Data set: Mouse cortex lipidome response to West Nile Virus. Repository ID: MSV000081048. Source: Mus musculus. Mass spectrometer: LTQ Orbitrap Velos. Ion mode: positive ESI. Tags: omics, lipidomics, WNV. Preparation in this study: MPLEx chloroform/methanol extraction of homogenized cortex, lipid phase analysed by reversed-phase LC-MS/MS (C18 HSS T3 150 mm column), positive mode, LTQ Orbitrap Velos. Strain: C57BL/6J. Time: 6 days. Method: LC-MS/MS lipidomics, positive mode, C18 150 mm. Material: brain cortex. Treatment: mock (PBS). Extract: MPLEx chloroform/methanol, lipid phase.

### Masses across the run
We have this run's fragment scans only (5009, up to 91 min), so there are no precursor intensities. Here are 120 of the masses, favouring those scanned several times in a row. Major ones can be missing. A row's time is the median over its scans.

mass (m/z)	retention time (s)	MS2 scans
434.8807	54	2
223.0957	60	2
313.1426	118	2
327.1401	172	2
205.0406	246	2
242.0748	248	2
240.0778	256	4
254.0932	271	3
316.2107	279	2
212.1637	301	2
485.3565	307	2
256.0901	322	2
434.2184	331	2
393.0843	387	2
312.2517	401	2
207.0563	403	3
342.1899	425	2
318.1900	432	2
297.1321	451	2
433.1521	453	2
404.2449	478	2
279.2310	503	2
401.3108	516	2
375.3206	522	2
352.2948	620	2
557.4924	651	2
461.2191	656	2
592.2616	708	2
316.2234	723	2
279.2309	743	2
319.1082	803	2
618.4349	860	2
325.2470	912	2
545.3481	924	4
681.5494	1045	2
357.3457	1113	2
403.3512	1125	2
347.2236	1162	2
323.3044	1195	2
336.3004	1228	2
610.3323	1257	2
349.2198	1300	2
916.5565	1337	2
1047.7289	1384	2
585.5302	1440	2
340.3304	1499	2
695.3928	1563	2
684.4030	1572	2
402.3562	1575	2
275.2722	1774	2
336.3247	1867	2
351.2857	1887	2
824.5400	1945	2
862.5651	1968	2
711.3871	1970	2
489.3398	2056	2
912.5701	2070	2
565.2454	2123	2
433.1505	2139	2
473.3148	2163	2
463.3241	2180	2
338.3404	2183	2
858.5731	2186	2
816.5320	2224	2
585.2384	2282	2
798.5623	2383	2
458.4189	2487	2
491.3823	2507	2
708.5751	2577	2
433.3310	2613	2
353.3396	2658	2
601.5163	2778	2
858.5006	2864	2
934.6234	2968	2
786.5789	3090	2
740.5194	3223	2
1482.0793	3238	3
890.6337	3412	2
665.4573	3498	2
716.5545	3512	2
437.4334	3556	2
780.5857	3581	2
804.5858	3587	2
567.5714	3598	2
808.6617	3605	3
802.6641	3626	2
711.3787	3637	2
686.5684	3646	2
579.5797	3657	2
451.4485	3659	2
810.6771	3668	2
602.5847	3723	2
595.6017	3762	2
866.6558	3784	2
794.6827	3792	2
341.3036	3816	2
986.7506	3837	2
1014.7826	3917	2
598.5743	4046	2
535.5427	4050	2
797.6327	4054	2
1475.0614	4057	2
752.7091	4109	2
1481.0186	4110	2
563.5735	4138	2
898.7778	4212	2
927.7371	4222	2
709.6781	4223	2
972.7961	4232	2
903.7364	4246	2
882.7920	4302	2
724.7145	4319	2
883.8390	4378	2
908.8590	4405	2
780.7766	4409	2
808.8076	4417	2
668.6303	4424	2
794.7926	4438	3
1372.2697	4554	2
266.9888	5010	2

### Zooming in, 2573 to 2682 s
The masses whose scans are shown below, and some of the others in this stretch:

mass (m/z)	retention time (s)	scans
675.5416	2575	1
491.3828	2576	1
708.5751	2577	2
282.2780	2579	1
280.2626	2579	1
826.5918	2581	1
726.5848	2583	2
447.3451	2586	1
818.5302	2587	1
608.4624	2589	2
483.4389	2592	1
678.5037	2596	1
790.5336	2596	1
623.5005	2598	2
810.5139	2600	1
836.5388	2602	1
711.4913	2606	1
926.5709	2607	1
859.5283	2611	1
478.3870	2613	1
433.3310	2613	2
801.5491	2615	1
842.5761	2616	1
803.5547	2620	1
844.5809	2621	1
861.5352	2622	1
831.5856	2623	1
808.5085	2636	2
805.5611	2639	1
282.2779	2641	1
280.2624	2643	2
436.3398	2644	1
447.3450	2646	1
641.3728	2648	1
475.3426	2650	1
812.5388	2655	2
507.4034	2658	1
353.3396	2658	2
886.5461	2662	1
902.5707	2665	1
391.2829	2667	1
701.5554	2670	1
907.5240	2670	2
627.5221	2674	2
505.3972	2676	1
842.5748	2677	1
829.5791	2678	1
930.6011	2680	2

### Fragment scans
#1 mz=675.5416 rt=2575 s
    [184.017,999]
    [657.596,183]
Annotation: Ion formula probably C37H76N2O6P+. This scan alone may not settle the call.

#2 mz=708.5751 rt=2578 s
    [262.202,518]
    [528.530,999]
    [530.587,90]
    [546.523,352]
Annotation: Ion formula probably C42H78NO7+. This scan alone may not settle the call.

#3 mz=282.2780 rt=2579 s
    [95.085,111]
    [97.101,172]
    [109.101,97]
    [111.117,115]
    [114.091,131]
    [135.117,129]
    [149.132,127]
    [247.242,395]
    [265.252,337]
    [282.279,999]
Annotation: Tentatively the lipid FA 18:1 amide (C18H35NO, [M+H]+). (p = 0.50).
Annotated peaks: m/z 95.085 C7H11+ (C11H25NO lost) | m/z 97.101 C7H13+ (C11H23NO lost) | m/z 109.101 C8H13+ (C10H23NO lost) | m/z 111.117 C8H15+ (C10H21NO lost) | m/z 114.091 C6H12NO+ (C12H24 lost) | m/z 135.117 C10H15+ | m/z 149.132 C11H17+ | m/z 247.242 C18H31+ (H2O + NH3 lost) | m/z 265.252 C18H33O+ (NH3 lost) | m/z 282.279 C18H36NO+ precursor

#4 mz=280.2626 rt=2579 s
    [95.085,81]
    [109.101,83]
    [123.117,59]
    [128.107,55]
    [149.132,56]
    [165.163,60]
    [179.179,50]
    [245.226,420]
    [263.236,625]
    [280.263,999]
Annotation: The ion is C18H34NO+. (p = 1.00). Likely class: Fatty Acyls.
Annotated peaks: m/z 95.085 C7H11+ (C11H23NO lost) | m/z 109.101 C8H13+ (C10H21NO lost) | m/z 123.117 C9H15+ (C9H19NO lost) | m/z 128.107 C7H14NO+ (C11H20 lost) | m/z 149.132 C11H17+ (C7H17NO lost) | m/z 165.163 C12H21+ (C6H13NO lost) | m/z 179.179 C13H23+ (C5H11NO lost) | m/z 245.226 C18H29+ (H2O + NH3 lost) | m/z 263.236 C18H31O+ (NH3 lost) | m/z 280.263 C18H34NO+ precursor

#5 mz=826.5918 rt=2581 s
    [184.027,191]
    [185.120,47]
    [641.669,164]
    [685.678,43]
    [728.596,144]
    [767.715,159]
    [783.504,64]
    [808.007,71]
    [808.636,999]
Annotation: The ion is C46H85NO9P+. This scan alone may not settle the call. Some main peaks are unassigned, so the spectrum may be mixed.

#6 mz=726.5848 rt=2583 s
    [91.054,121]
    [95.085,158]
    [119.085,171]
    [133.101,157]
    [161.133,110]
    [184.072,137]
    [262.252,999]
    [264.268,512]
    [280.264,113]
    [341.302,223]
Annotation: Lipid: HexCer 36:2;O2 (C42H79NO8, [M+H]+).
Annotated peaks: m/z 91.054 C7H7+ | m/z 95.085 C7H11+ | m/z 119.085 C9H11+ | m/z 133.101 C10H13+ | m/z 161.133 C12H17+ | m/z 262.252 C18H32N+ | m/z 264.268 C18H34N+ | m/z 280.264 C18H34NO+

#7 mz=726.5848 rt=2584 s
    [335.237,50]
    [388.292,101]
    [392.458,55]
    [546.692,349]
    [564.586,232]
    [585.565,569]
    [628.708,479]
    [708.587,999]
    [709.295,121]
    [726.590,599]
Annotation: The ion is C42H80NO8+. This scan alone may not settle the call. Some main peaks are unassigned, so the spectrum may be mixed.

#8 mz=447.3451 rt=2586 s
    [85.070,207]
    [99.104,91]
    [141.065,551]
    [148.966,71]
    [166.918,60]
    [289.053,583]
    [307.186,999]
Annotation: Ion formula probably C28H47O4+. This scan alone may not settle the call. Some main peaks are unassigned, so the spectrum may be mixed.

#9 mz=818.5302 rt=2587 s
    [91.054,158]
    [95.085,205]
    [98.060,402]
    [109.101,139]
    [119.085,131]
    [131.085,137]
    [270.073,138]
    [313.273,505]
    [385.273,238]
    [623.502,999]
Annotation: Ion formula probably C46H77NO9P+. Another ion of the same compound would help confirm this. (p = 0.55).
Annotated peaks: m/z 91.054 C7H7+ | m/z 95.085 C7H11+ | m/z 98.060 C5H8NO+ | m/z 109.101 C8H13+ | m/z 119.085 C9H11+ | m/z 131.085 C10H11+ | m/z 270.073 C8H17NO7P+ | m/z 313.273 C19H37O3+ | m/z 385.273 C25H37O3+

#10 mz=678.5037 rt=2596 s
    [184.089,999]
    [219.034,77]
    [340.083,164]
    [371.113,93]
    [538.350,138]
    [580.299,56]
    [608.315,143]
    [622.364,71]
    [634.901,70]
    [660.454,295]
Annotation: The ion is C36H73NO8P+. (p = 0.96). Likely class: Glycerophospholipids.
Annotated peaks: m/z 538.350 C26H53NO8P+ (C10H20 lost)

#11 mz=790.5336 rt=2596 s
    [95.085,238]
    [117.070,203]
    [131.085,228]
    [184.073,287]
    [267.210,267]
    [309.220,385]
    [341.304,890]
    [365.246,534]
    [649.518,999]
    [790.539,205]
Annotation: Ion formula probably C45H77NO8P+. (p = 0.86).
Annotated peaks: m/z 95.085 C7H11+ | m/z 117.070 C9H9+ | m/z 131.085 C10H11+ | m/z 184.073 C5H15NO4P+ | m/z 267.210 C20H27+ | m/z 309.220 C22H29O+ | m/z 341.304 C21H41O3+ | m/z 365.246 C25H33O2+ | m/z 649.518 C43H69O4+ (C2H8NO4P lost) | m/z 790.539 C45H77NO8P+ precursor

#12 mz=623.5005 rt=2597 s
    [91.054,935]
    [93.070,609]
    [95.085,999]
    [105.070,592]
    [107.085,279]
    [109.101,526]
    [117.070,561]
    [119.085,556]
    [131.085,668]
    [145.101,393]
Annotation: Ion C41H67O4+, likely [M+H-H2O]+ of C41H68O5; structure open. (p = 0.96). Likely class: Glycerolipids.
Annotated peaks: m/z 91.054 C7H7+ | m/z 93.070 C7H9+ | m/z 95.085 C7H11+ | m/z 105.070 C8H9+ | m/z 107.085 C8H11+ | m/z 109.101 C8H13+ | m/z 117.070 C9H9+ | m/z 119.085 C9H11+ | m/z 131.085 C10H11+ | m/z 145.101 C11H13+

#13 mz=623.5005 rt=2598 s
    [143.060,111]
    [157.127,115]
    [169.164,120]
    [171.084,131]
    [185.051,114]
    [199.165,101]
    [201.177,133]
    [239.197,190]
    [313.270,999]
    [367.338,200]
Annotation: The ion is C41H67O4+. This scan alone may not settle the call. Some main peaks are unassigned, so the spectrum may be mixed.

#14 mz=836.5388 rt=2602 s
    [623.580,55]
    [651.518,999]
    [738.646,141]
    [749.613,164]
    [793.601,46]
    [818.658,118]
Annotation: The ion is C46H79NO10P+. (p = 0.98). Likely class: Glycerophospholipids. This scan alone may not settle the call.
Annotated peaks: m/z 651.518 C39H71O7+ (C7H8NO3P lost)

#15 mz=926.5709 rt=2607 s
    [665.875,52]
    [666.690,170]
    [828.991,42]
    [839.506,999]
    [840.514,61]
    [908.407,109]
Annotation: Tentatively the lipid PI 40:7 (C49H81O13P, [M+NH4]+). (p = 0.58).
Annotated peaks: m/z 839.506 C45H76O12P+ (C4H9NO lost) | m/z 840.514 C48H75NO9P+

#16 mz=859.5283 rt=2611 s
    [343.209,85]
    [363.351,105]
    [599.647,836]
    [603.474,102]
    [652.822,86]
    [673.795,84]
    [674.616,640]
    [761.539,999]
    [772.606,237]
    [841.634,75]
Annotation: Ion formula probably C45H80O13P+. This scan alone may not settle the call. Some main peaks are unassigned, so the spectrum may be mixed.

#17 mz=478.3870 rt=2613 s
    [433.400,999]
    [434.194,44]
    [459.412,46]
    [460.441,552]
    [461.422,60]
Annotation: Ion formula probably C29H52NO4+. This scan alone may not settle the call. Some main peaks are unassigned, so the spectrum may be mixed.

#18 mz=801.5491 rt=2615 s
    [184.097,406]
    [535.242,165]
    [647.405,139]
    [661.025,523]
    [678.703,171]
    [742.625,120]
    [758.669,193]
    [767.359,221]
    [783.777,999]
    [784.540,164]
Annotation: Ion formula probably C48H73N4O6+. Another ion of the same compound would help confirm this. Some main peaks are unassigned, so the spectrum may be mixed.

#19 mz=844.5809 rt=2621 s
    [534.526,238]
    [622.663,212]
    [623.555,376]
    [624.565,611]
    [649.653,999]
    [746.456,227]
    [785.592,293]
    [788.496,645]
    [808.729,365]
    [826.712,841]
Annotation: Ion formula probably C49H83NO8P+. This scan alone may not settle the call.

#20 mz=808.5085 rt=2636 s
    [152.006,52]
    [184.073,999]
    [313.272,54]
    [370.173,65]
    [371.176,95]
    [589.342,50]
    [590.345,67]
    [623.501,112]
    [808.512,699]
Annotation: Ion C44H75NO10P+, likely [M+H]+ of C44H74NO10P; structure open. (p = 0.93). Likely class: Glycerophospholipids.
Annotated peaks: m/z 184.073 C5H15NO4P+ | m/z 313.272 C19H37O3+ | m/z 371.176 C22H28O3P+ | m/z 590.345 C29H53NO9P+ | m/z 808.512 C44H75NO10P+ precursor

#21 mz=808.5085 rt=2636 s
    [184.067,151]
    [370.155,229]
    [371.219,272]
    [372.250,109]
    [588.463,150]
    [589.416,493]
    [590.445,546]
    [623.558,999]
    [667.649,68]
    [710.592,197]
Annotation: The ion is C44H75NO10P+. This scan alone may not settle the call.

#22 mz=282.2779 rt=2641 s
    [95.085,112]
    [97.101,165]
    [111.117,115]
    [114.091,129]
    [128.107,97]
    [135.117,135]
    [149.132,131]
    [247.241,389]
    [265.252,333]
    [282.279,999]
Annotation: Tentatively the lipid FA 18:1 amide (C18H35NO, [M+H]+). (p = 0.53).
Annotated peaks: m/z 95.085 C7H11+ (C11H25NO lost) | m/z 97.101 C7H13+ (C11H23NO lost) | m/z 111.117 C8H15+ (C10H21NO lost) | m/z 114.091 C6H12NO+ (C12H24 lost) | m/z 128.107 C7H14NO+ (C11H22 lost) | m/z 135.117 C10H15+ | m/z 149.132 C11H17+ | m/z 247.241 C18H31+ (H2O + NH3 lost) | m/z 265.252 C18H33O+ (NH3 lost) | m/z 282.279 C18H36NO+ precursor

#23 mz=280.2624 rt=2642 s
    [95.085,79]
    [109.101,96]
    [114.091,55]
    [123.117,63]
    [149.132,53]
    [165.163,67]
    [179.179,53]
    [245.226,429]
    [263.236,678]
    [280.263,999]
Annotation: The ion is C18H34NO+. (p = 1.00). Likely class: Fatty Acyls.
Annotated peaks: m/z 95.085 C7H11+ (C11H23NO lost) | m/z 109.101 C8H13+ (C10H21NO lost) | m/z 114.091 C6H12NO+ (C12H22 lost) | m/z 123.117 C9H15+ (C9H19NO lost) | m/z 149.132 C11H17+ (C7H17NO lost) | m/z 165.163 C12H21+ (C6H13NO lost) | m/z 179.179 C13H23+ (C5H11NO lost) | m/z 245.226 C18H29+ (H2O + NH3 lost) | m/z 263.236 C18H31O+ (NH3 lost) | m/z 280.263 C18H34NO+ precursor

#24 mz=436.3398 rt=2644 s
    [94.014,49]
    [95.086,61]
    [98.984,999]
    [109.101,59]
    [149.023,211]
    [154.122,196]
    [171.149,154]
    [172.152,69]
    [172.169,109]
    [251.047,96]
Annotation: Ion formula probably C26H46NO4+. This scan alone may not settle the call. Some main peaks are unassigned, so the spectrum may be mixed.

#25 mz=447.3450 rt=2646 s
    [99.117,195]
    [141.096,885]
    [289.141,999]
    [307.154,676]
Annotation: Ion formula probably C28H47O4+. Some main peaks are unassigned, so the spectrum may be mixed.

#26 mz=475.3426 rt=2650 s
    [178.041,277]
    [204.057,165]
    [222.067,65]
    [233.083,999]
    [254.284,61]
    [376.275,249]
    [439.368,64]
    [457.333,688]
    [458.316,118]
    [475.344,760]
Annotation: Losses from the precursor: NH3 to 458.316, H2O to 457.333. Formula candidates: C29H48ClN2O+, score 0.16.

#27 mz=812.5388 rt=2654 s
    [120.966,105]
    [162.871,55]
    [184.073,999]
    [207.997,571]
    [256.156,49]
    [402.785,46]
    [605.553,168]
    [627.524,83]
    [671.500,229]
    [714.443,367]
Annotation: Ion formula probably C44H79NO10P+. This scan alone may not settle the call. (p = 0.69).
Annotated peaks: m/z 184.073 C5H15NO4P+ | m/z 605.553 C42H71NO+• | m/z 671.500 C38H72O7P+ (C6H7NO3 lost) | m/z 714.443 C38H67O10P+•

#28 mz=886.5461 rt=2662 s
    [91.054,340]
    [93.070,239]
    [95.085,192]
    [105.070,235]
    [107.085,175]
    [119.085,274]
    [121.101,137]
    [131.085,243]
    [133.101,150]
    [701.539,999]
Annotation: Low-mass fragments fit 133.101 C10H13+, 131.085 C10H11+, 121.101 C9H13+, 119.085 C9H11+, 107.085 C8H11+, 105.070 C8H9+, 95.085 C7H11+, 93.070 C7H9+, 91.054 C7H7+.

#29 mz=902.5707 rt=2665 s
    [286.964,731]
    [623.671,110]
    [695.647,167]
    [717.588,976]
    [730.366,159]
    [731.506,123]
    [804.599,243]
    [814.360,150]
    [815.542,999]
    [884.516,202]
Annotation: Ion formula probably C47H85NO13P+. (p = 0.53).
Annotated peaks: m/z 730.366 C36H59O13P+• | m/z 804.599 C47H82NO9+ (H3PO4 lost) | m/z 815.542 C44H80O11P+ (C3H5NO2 lost)

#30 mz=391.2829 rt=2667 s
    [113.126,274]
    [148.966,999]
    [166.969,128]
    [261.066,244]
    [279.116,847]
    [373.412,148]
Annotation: Ion formula probably C24H39O4+. This scan alone may not settle the call. Some main peaks are unassigned, so the spectrum may be mixed.

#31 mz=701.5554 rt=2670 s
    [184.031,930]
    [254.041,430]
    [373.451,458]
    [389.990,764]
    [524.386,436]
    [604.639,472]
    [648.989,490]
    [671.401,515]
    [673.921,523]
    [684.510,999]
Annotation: Ion formula probably C39H78N2O6P+. This scan alone may not settle the call.

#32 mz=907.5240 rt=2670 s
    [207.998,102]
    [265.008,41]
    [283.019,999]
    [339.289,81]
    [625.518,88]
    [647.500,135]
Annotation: Ion C47H81NaO13P+, likely [M+Na]+ of C47H81O13P; structure open. (p = 0.97). Likely class: Glycerophospholipids.
Annotated peaks: m/z 265.008 C6H11NaO8P+ | m/z 283.019 C6H13NaO9P+ | m/z 339.289 C21H39O3+ | m/z 625.518 C41H69O4+

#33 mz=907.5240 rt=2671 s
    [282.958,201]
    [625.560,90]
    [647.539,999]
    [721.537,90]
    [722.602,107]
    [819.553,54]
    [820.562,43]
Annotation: Ion C47H81NaO13P+, likely [M+Na]+ of C47H81O13P; structure open. (p = 0.91) Likely class: Glycerophospholipids. This scan alone may not settle the call.

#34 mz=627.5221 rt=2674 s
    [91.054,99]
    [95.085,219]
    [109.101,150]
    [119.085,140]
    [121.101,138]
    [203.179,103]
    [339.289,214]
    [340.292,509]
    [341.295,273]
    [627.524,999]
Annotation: Low-mass fragments fit 121.101 C9H13+, 119.085 C9H11+, 109.101 C8H13+, 95.085 C7H11+, 91.054 C7H7+.

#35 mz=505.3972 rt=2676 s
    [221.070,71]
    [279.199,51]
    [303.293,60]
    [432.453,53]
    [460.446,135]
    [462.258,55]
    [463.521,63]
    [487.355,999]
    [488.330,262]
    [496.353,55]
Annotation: Ion formula probably C30H53N2O4+. This scan alone may not settle the call. Some main peaks are unassigned, so the spectrum may be mixed.

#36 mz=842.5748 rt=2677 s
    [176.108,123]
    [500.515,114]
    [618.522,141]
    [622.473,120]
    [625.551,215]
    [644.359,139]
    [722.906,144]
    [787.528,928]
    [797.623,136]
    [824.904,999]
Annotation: Ion formula probably C50H76N5O6+. Another ion of the same compound would help confirm this.

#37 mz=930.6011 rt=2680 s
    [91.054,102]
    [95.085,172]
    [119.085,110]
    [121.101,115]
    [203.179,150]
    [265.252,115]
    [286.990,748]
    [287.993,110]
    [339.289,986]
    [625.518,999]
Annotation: Tentatively the lipid PI 40:5 (C49H85O13P, [M+NH4]+). (p = 0.53).
Annotated peaks: m/z 91.054 C7H7+ | m/z 95.085 C7H11+ | m/z 119.085 C9H11+ | m/z 121.101 C9H13+ | m/z 203.179 C15H23+ | m/z 265.252 C18H33O+ | m/z 339.289 C21H39O3+ | m/z 625.518 C41H69O4+

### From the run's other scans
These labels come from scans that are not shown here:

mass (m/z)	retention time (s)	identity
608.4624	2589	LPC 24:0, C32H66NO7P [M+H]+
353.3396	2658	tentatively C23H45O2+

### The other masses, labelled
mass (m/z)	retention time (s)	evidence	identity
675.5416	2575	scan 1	tentatively C37H76N2O6P+
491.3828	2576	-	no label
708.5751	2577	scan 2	tentatively C42H78NO7+
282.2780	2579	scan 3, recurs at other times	tentatively FA 18:1 amide, C18H35NO [M+H]+, usually a lab contaminant (perhaps background, or a peak's tail)
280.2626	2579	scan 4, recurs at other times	C18H34NO+ (perhaps background, or a peak's tail)
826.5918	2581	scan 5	probably C46H85NO9P+ (the spectrum may be mixed)
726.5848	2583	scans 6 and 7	HexCer 36:2;O2, C42H79NO8 [M+H]+
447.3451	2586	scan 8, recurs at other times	tentatively C28H47O4+ (the spectrum may be mixed) (perhaps background, or a peak's tail)
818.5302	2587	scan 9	tentatively C46H77NO9P+
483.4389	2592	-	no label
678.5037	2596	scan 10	C36H73NO8P+
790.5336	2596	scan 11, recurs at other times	tentatively C45H77NO8P+ (perhaps background, or a peak's tail)
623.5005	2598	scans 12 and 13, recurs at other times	probably C41H68O5 [M+H-H2O]+ (perhaps background, or a peak's tail)
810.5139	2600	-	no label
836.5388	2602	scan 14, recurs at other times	probably C46H79NO10P+ (perhaps background, or a peak's tail)
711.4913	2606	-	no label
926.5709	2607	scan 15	tentatively PI 40:7, C49H81O13P [M+NH4]+
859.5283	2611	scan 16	tentatively C45H80O13P+ (the spectrum may be mixed)
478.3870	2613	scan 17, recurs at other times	tentatively C29H52NO4+ (the spectrum may be mixed) (perhaps background, or a peak's tail)
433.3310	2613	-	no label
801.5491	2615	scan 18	tentatively C48H73N4O6+ (the spectrum may be mixed)
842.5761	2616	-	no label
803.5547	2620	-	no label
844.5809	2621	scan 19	tentatively C49H83NO8P+
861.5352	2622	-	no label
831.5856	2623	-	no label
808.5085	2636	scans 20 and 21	probably C44H74NO10P [M+H]+
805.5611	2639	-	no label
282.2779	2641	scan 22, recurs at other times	tentatively FA 18:1 amide, C18H35NO [M+H]+, usually a lab contaminant (perhaps background, or a peak's tail)
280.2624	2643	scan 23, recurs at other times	C18H34NO+ (perhaps background, or a peak's tail)
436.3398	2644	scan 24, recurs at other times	tentatively C26H46NO4+ (the spectrum may be mixed) (perhaps background, or a peak's tail)
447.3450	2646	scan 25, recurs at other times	tentatively C28H47O4+ (the spectrum may be mixed) (perhaps background, or a peak's tail)
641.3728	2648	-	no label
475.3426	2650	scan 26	no label
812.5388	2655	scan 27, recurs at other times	tentatively C44H79NO10P+ (perhaps background, or a peak's tail)
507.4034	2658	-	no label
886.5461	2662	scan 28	no label
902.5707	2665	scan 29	tentatively C47H85NO13P+
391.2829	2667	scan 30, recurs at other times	tentatively C24H39O4+ (the spectrum may be mixed) (perhaps background, or a peak's tail)
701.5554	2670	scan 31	tentatively C39H78N2O6P+
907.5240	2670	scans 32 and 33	probably C47H81O13P [M+Na]+
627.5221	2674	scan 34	no label
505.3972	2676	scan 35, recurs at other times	tentatively C30H53N2O4+ (the spectrum may be mixed) (perhaps background, or a peak's tail)
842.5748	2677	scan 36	tentatively C50H76N5O6+
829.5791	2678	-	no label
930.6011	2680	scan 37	tentatively PI 40:5, C49H85O13P [M+NH4]+